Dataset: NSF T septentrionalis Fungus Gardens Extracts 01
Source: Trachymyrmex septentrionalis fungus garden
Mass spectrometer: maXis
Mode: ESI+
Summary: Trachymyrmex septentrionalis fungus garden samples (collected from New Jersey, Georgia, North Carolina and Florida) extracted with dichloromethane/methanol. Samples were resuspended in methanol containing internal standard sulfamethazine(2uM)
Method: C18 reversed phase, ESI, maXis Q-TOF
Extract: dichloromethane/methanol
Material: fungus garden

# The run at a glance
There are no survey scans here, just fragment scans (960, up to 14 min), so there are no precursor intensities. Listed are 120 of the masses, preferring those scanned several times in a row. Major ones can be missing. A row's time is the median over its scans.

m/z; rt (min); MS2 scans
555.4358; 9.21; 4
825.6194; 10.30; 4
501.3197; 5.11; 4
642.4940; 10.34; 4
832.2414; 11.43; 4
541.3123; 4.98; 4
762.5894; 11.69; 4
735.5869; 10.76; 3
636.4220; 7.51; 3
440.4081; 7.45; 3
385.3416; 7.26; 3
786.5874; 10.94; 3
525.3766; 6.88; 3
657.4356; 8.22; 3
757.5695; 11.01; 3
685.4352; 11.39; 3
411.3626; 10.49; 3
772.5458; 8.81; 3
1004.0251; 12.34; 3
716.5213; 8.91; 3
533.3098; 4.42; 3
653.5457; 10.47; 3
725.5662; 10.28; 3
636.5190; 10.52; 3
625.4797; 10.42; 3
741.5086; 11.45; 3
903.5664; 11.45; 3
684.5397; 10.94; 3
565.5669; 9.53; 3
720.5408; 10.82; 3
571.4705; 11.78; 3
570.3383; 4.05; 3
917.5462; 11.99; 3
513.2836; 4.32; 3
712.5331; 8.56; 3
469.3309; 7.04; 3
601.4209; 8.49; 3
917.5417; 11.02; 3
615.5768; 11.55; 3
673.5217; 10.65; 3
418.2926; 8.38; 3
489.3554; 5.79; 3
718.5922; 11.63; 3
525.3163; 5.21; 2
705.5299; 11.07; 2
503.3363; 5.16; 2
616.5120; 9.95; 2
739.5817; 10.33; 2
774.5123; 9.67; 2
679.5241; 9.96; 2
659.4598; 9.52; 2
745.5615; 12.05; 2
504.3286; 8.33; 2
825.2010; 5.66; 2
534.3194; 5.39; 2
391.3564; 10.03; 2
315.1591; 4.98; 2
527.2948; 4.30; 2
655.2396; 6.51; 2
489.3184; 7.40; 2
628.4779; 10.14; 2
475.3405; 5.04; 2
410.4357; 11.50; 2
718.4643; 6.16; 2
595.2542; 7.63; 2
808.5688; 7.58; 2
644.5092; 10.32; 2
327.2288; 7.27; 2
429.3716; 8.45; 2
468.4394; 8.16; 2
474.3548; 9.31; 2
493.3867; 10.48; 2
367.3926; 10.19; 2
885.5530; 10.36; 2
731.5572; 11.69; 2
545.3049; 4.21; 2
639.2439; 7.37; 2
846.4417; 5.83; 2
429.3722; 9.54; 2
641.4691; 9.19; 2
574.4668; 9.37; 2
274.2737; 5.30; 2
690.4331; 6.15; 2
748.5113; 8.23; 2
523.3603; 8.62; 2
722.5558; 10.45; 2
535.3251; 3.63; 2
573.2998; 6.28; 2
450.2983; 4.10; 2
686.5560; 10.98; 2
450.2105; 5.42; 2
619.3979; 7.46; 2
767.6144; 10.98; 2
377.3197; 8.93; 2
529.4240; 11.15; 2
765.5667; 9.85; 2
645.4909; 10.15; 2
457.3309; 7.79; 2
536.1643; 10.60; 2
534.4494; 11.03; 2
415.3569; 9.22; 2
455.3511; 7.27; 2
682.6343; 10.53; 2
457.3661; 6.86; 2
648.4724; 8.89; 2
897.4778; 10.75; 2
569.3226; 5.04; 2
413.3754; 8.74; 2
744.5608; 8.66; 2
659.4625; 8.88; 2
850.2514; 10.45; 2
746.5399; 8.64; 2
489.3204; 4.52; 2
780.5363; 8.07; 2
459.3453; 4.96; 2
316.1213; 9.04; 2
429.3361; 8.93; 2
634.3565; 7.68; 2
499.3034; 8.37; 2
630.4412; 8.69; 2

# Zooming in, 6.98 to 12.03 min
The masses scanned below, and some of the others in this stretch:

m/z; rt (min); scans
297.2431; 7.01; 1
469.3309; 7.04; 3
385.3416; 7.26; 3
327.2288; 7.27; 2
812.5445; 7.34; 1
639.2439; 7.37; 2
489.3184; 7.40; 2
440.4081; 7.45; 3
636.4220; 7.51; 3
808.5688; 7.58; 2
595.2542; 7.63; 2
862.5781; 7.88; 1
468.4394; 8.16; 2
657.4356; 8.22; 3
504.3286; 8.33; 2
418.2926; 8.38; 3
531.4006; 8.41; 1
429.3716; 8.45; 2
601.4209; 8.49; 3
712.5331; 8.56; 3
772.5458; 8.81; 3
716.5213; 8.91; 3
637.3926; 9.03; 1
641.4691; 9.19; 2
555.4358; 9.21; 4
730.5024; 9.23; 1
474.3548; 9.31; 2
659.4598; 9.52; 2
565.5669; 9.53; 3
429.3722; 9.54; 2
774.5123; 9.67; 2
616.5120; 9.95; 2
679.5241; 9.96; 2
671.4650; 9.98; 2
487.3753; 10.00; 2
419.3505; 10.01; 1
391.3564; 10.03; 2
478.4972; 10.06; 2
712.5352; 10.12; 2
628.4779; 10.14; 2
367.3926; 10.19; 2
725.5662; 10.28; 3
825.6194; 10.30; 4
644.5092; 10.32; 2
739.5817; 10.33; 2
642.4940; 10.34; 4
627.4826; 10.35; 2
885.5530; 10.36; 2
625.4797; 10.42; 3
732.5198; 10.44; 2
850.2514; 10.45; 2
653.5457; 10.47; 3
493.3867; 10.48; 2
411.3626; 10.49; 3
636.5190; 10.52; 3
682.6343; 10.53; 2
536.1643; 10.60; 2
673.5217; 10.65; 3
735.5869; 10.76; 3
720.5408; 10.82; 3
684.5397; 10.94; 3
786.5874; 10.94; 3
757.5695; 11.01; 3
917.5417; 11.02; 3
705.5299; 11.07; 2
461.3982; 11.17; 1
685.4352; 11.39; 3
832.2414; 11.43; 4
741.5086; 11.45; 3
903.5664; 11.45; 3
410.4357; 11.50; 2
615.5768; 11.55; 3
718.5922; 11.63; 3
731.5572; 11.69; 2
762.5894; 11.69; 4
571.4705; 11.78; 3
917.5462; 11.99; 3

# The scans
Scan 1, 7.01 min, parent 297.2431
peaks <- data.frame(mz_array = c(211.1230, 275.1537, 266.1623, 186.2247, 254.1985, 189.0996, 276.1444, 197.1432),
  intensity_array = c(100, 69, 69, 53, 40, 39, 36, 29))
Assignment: Tentative composition C18H33O3+. A better scan would help confirm this. Much of the strong signal is not assigned to this ion.

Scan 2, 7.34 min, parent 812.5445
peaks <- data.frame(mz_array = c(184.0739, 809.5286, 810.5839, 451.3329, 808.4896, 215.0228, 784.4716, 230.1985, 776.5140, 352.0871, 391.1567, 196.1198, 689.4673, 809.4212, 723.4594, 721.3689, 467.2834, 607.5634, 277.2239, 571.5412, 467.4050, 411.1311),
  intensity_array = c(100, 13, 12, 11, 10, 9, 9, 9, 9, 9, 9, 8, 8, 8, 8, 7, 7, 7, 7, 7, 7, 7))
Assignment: Tentatively the lipid PC 36:5;O2 (C44H78NO10P, [M+H]+).
Assigned peaks:
  184.0739 C5H15NO4P+
  451.3329 C27H48O3P+
  607.5634 C39H75O4+
  723.4594 C40H68O9P+

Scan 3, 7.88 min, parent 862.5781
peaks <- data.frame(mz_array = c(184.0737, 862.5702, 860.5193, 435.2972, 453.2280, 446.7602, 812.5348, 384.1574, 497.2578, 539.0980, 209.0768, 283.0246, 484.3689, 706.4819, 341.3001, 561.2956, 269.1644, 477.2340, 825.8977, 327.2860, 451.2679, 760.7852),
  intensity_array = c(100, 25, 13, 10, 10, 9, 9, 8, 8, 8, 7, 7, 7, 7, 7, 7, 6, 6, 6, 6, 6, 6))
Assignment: Tentative composition C45H85NO12P+.
Assigned peaks:
  184.0737 C5H15NO4P+
  451.2679 C25H39O7+
  453.2280 C27H33O6+
  862.5702 precursor

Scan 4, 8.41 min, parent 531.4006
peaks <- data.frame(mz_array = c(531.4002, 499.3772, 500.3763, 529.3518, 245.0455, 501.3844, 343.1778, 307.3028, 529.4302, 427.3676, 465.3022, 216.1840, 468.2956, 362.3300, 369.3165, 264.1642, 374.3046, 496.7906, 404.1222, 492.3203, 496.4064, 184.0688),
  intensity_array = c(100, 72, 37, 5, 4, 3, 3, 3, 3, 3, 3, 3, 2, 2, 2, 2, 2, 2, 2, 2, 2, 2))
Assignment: Tentative composition C31H56NaO5+. Class: Steroids and steroid derivatives.
Assigned peaks:
  499.3772 C30H52NaO4+
  531.4002 precursor

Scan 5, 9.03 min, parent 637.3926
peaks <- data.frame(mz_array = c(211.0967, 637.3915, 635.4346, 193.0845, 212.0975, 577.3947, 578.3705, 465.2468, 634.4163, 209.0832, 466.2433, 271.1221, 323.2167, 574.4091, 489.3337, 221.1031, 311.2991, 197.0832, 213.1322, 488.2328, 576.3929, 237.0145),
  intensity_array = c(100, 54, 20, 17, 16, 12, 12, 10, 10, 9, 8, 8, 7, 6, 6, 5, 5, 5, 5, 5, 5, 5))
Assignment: Tentative composition C35H57O10+. A better scan would help confirm this.
Assigned peaks:
  211.0967 C11H15O4+
  465.2468 C25H37O8+
  489.3337 C33H45O3+
  637.3915 precursor

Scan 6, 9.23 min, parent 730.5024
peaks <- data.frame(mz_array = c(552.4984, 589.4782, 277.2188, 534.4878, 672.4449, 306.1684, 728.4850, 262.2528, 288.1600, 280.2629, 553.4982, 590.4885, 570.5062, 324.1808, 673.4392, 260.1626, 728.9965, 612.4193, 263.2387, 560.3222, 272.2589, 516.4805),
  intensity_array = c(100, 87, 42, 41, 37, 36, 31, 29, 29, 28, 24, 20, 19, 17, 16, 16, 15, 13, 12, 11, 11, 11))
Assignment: Tentative composition C39H73NO9P+. Class: Glycerophospholipids.
Assigned peaks:
  262.2528 C18H32N+
  272.2589 C16H34NO2+
  280.2629 C18H34NO+
  288.1600 C17H22NO3+
  306.1684 C17H24NO4+
  324.1808 C17H26NO5+
  534.4878 C34H64NO3+
  552.4984 C34H66NO4+
  553.4982 C38H65O2+
  570.5062 C34H68NO5+
  590.4885 C33H69NO5P+
  612.4193 C37H59NO4P+

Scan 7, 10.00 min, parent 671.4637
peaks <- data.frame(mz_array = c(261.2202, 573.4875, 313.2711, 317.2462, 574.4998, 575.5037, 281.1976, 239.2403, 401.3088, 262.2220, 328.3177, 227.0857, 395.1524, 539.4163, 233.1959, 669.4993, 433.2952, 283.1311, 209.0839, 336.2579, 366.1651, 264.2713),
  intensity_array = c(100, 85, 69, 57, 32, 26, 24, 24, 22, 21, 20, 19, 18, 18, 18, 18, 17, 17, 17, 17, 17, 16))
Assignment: Probably PA 34:3, C37H67O8P, as [M+H]+.

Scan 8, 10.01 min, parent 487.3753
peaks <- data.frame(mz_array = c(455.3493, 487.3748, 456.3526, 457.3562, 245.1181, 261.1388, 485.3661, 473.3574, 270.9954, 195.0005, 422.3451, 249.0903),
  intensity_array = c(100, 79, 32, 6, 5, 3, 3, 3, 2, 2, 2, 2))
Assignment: Tentative composition C31H51O4+. A better scan would help confirm this.

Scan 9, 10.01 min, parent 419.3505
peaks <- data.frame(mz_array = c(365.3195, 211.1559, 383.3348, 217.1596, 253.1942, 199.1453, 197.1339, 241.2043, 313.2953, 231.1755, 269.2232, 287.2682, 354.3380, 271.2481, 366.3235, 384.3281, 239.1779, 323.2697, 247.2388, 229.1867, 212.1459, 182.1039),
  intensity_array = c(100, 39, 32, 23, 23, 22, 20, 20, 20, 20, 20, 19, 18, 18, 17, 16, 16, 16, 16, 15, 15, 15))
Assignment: Tentative composition C27H47O3+. Much of the strong signal is not assigned to this ion.

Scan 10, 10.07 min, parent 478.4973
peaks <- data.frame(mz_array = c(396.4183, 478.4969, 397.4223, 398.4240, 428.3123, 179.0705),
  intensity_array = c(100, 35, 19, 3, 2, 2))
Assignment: Tentative composition C32H64NO+. A better scan would help confirm this.
Assigned peaks:
  396.4183 C26H54NO+
  478.4969 precursor

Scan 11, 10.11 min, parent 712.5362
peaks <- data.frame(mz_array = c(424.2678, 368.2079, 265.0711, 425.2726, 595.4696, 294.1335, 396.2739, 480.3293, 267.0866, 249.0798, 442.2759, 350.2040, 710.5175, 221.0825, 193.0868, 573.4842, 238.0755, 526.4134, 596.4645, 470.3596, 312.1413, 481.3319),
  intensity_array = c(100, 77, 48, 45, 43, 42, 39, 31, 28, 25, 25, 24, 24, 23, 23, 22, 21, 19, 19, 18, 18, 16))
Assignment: Tentative composition C40H74NO9+.
Assigned peaks:
  221.0825 C15H11NO+•
  265.0711 C13H13O6+
  267.0866 C13H15O6+
  294.1335 C15H20NO5+
  350.2040 C27H26+•
  368.2079 C19H30NO6+
  396.2739 C22H38NO5+
  424.2678 C23H38NO6+
  595.4696 C39H63O4+

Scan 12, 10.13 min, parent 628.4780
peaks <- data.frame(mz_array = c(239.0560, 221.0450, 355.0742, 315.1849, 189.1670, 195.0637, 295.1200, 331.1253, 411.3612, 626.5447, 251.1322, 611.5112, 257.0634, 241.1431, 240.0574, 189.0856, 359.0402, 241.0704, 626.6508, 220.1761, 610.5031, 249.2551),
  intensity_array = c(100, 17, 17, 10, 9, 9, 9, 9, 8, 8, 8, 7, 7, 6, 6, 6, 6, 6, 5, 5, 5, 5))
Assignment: Tentative composition C35H66NO8+. A better scan would help confirm this.

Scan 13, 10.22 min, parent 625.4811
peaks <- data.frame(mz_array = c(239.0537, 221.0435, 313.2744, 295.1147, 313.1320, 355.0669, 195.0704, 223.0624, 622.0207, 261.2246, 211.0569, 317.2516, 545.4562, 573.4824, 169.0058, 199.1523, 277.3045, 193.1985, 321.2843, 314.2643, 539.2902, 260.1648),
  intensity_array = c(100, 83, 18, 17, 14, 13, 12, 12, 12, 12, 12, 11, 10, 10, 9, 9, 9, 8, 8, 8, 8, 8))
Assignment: Ranked ion formulas (unconfirmed): C32H69N2O7S+, score 0.11. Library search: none.

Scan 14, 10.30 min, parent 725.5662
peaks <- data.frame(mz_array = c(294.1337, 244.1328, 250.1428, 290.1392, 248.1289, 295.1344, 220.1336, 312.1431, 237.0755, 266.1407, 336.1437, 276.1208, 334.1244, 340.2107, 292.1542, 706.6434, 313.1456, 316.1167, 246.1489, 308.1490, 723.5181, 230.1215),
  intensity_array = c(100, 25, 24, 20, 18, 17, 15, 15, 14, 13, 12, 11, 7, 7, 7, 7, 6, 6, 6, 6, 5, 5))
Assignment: Ranked ion formulas (unconfirmed): C41H77N2O8+, score 0.46. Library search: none.

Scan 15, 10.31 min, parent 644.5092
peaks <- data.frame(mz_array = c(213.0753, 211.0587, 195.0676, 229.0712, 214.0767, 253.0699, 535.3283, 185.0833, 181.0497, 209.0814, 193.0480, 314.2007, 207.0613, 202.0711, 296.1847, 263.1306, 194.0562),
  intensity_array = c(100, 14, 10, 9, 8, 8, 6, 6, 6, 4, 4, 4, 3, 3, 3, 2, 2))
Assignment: Tentatively the lipid HexCer 30:1;O2 (C36H69NO8, [M+H]+). A better scan would help confirm this.
Assigned peaks:
  181.0497 C9H9O4+
  195.0676 C13H9NO+•
  209.0814 C11H13O4+
  213.0753 C10H13O5+
  229.0712 C10H13O6+
  253.0699 C12H13O6+

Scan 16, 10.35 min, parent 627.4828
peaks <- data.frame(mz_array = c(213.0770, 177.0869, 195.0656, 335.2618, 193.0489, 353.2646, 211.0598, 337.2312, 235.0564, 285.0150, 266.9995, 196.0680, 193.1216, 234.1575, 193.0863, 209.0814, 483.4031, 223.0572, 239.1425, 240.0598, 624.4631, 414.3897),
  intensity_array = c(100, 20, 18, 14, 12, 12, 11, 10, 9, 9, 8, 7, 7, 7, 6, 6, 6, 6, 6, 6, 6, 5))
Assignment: Tentative composition C36H67O8+. Another ion of the same compound would help confirm this.

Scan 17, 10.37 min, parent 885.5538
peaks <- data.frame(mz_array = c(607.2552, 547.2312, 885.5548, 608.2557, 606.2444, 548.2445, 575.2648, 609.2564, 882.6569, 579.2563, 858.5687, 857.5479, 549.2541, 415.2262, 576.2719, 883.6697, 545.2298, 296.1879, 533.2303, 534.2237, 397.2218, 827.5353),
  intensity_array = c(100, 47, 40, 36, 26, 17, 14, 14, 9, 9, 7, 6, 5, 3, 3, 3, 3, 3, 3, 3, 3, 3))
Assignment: Ion C55H73N4O6+, likely [M+H]+ of C55H72N4O6; structure open. Class: Tetrapyrroles and derivatives.
Assigned peaks:
  547.2312 C33H31N4O4+
  548.2445 C35H34NO5+
  575.2648 C35H35N4O4+
  606.2444 C35H34N4O6+•
  607.2552 C35H35N4O6+
  885.5548 precursor

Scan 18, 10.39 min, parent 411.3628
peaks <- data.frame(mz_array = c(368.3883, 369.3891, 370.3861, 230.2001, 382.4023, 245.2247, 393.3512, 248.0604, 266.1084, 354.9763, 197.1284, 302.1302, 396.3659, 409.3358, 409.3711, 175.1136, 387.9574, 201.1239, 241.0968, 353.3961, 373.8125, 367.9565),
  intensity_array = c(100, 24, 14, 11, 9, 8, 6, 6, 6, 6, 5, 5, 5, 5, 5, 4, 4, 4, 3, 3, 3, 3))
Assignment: Tentative composition C29H47O+. A better scan would help confirm this. Much of the strong signal is not assigned to this ion.

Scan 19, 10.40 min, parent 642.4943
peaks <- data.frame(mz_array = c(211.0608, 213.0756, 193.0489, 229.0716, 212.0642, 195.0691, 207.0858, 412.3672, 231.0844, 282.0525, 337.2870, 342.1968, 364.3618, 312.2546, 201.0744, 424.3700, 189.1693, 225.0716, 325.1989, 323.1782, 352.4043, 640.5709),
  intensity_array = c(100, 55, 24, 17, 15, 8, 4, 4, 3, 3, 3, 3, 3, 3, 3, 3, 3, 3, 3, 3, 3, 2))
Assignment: Ion C36H68NO8+, likely [M+NH4]+ of C36H64O8; structure open. Another ion of the same compound would help confirm this.
Assigned peaks:
  193.0489 C10H9O4+
  207.0858 C8H15O6+
  211.0608 C10H11O5+
  213.0756 C10H13O5+

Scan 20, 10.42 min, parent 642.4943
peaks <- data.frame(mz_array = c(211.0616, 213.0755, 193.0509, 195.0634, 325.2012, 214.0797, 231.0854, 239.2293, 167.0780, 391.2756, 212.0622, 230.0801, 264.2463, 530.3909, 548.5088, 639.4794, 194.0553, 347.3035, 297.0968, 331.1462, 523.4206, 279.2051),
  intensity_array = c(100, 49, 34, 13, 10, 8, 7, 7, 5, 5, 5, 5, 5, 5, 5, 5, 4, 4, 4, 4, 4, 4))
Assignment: Tentative composition C36H68NO8+. Another ion of the same compound would help confirm this.
Assigned peaks:
  211.0616 C13H9NO2+•
  213.0755 C10H13O5+
  230.0801 C13H12NO3+
  231.0854 C10H15O6+
  325.2012 C18H29O5+

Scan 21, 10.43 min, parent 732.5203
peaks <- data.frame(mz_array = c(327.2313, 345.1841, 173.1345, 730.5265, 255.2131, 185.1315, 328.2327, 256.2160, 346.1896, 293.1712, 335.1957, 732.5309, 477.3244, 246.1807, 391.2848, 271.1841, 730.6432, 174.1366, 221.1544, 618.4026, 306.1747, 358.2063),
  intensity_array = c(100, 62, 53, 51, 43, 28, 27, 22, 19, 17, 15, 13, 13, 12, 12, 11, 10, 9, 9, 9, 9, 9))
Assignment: The ion is C46H70NO6+. A better scan would help confirm this.

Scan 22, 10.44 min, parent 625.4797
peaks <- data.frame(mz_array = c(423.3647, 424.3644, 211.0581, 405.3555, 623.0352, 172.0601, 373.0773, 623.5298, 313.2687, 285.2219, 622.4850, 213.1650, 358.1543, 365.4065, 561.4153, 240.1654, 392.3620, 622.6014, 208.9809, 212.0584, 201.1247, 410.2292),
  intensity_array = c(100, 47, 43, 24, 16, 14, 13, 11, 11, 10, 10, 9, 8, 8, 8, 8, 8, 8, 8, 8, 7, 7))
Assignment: Tentative composition C40H65O5+. A better scan would help confirm this.

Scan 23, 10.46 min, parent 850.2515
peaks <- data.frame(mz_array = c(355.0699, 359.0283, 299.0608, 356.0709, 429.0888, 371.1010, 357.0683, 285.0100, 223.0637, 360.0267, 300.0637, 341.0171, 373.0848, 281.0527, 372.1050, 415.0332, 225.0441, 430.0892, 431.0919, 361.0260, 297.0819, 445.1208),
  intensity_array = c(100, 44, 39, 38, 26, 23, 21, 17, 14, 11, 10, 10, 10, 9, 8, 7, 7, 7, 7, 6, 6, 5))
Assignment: Reads as siloxane background ion.

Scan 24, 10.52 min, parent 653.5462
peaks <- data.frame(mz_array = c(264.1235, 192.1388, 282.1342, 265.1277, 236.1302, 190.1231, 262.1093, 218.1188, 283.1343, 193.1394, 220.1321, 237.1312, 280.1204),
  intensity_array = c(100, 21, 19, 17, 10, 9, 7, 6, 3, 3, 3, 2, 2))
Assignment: Tentative composition C38H73N2O6+. Another ion of the same compound would help confirm this.
Assigned peaks:
  190.1231 C12H16NO+
  192.1388 C12H18NO+
  236.1302 C16H16N2+•
  264.1235 C14H18NO4+
  282.1342 C14H20NO5+

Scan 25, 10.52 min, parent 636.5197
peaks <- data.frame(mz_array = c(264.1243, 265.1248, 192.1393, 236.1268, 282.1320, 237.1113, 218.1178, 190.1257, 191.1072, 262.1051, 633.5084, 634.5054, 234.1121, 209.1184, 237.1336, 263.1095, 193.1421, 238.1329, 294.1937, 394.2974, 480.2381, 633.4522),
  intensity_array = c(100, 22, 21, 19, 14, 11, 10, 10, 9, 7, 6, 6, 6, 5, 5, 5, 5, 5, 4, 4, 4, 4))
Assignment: Tentative composition C38H70NO6+. A better scan would help confirm this.

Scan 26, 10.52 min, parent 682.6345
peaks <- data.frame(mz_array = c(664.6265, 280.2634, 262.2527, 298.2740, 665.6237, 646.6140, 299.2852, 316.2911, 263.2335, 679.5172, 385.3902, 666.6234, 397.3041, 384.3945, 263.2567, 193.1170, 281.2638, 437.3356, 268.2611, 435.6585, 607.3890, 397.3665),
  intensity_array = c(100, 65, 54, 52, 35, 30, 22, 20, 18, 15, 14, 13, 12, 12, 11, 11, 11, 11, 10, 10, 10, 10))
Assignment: The ion is C42H84NO5+.

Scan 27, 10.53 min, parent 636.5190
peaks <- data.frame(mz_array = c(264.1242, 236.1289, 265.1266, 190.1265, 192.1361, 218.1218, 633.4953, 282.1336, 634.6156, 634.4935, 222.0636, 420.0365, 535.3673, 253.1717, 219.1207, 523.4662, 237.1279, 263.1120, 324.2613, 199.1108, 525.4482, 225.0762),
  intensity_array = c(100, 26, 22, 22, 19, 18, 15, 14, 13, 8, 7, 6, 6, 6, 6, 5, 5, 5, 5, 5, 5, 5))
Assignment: Tentative composition C38H70NO6+.

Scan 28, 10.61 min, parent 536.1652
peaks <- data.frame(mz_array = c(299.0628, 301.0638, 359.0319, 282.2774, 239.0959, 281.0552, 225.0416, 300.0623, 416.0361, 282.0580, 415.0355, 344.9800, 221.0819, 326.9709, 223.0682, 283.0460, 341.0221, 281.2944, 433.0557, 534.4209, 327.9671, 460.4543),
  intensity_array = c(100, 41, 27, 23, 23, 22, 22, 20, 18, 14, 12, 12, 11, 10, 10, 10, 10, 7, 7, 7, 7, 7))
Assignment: Reads as siloxane background ion. A better scan would help confirm this.

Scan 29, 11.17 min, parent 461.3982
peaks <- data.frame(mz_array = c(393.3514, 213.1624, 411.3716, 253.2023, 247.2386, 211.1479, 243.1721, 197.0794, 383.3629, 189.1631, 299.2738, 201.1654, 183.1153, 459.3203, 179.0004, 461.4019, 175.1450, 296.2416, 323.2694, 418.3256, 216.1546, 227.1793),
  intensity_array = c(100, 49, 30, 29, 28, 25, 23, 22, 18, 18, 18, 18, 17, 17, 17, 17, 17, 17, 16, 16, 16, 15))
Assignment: The ion is C30H53O3+. Much of the strong signal is not assigned to this ion.

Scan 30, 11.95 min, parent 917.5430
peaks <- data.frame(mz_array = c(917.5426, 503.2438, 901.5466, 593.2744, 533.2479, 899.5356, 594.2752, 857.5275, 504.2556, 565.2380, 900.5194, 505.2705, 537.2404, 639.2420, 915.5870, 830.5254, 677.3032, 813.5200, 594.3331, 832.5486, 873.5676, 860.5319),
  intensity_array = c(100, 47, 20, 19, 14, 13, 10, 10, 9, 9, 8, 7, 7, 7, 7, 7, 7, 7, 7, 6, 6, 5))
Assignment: Mass differences fit NH3 to 900.5194, H2O to 899.5356. No confident formula. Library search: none.

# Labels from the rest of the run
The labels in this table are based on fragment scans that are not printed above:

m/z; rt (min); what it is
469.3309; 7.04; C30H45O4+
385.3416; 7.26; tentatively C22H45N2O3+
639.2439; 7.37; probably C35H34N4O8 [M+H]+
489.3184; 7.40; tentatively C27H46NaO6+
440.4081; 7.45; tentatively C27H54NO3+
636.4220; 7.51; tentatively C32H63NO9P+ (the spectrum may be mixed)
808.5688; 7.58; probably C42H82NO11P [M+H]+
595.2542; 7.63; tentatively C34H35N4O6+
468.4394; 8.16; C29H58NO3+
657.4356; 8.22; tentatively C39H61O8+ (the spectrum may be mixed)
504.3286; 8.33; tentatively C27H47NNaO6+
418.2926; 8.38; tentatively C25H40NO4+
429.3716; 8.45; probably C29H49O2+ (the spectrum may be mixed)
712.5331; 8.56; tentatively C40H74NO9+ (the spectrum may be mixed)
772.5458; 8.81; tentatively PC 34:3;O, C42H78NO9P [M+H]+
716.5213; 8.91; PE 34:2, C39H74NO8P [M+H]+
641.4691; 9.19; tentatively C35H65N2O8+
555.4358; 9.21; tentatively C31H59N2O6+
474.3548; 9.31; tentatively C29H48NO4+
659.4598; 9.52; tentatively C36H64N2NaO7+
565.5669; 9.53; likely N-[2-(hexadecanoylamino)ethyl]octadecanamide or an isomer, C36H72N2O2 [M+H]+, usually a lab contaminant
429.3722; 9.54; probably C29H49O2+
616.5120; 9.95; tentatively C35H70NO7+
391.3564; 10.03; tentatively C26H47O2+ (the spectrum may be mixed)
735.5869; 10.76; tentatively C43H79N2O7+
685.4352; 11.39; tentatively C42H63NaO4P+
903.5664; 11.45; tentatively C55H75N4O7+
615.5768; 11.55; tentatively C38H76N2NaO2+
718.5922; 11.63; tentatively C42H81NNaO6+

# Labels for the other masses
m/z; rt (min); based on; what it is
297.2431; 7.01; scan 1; tentatively C18H33O3+ (the spectrum may be mixed)
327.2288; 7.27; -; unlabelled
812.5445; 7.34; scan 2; tentatively PC 36:5;O2, C44H78NO10P [M+H]+
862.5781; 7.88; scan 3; tentatively C45H85NO12P+
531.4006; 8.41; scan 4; tentatively C31H56NaO5+
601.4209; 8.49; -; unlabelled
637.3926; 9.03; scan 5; tentatively C35H57O10+
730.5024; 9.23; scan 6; tentatively C39H73NO9P+
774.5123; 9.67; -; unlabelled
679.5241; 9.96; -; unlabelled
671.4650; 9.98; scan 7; likely PA 34:3, C37H67O8P [M+H]+
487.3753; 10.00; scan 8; tentatively C31H51O4+
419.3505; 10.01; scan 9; tentatively C27H47O3+ (the spectrum may be mixed)
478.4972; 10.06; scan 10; tentatively C32H64NO+
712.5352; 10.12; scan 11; tentatively C40H74NO9+
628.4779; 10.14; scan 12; tentatively C35H66NO8+
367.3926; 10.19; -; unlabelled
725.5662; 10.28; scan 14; unlabelled
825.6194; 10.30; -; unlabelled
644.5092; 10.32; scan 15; tentatively HexCer 30:1;O2, C36H69NO8 [M+H]+
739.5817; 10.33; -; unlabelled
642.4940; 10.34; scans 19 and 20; probably C36H64O8 [M+NH4]+
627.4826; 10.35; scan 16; tentatively C36H67O8+
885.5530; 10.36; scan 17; probably C55H72N4O6 [M+H]+
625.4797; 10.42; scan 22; tentatively C40H65O5+
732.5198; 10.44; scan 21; probably C46H70NO6+
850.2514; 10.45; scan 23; probably a siloxane background ion
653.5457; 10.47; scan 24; tentatively C38H73N2O6+
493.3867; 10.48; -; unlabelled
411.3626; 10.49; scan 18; tentatively C29H47O+ (the spectrum may be mixed)
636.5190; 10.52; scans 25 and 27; tentatively C38H70NO6+
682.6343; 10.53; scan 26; probably C42H84NO5+
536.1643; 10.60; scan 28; probably a siloxane background ion
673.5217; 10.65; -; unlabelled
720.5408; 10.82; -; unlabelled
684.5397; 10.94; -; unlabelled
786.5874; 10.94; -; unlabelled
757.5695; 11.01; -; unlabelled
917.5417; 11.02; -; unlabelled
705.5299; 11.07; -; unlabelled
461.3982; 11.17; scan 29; probably C30H53O3+ (the spectrum may be mixed)
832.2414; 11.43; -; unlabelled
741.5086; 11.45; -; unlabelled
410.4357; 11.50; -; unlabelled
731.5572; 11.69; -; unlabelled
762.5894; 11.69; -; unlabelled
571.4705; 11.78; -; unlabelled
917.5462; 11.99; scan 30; unlabelled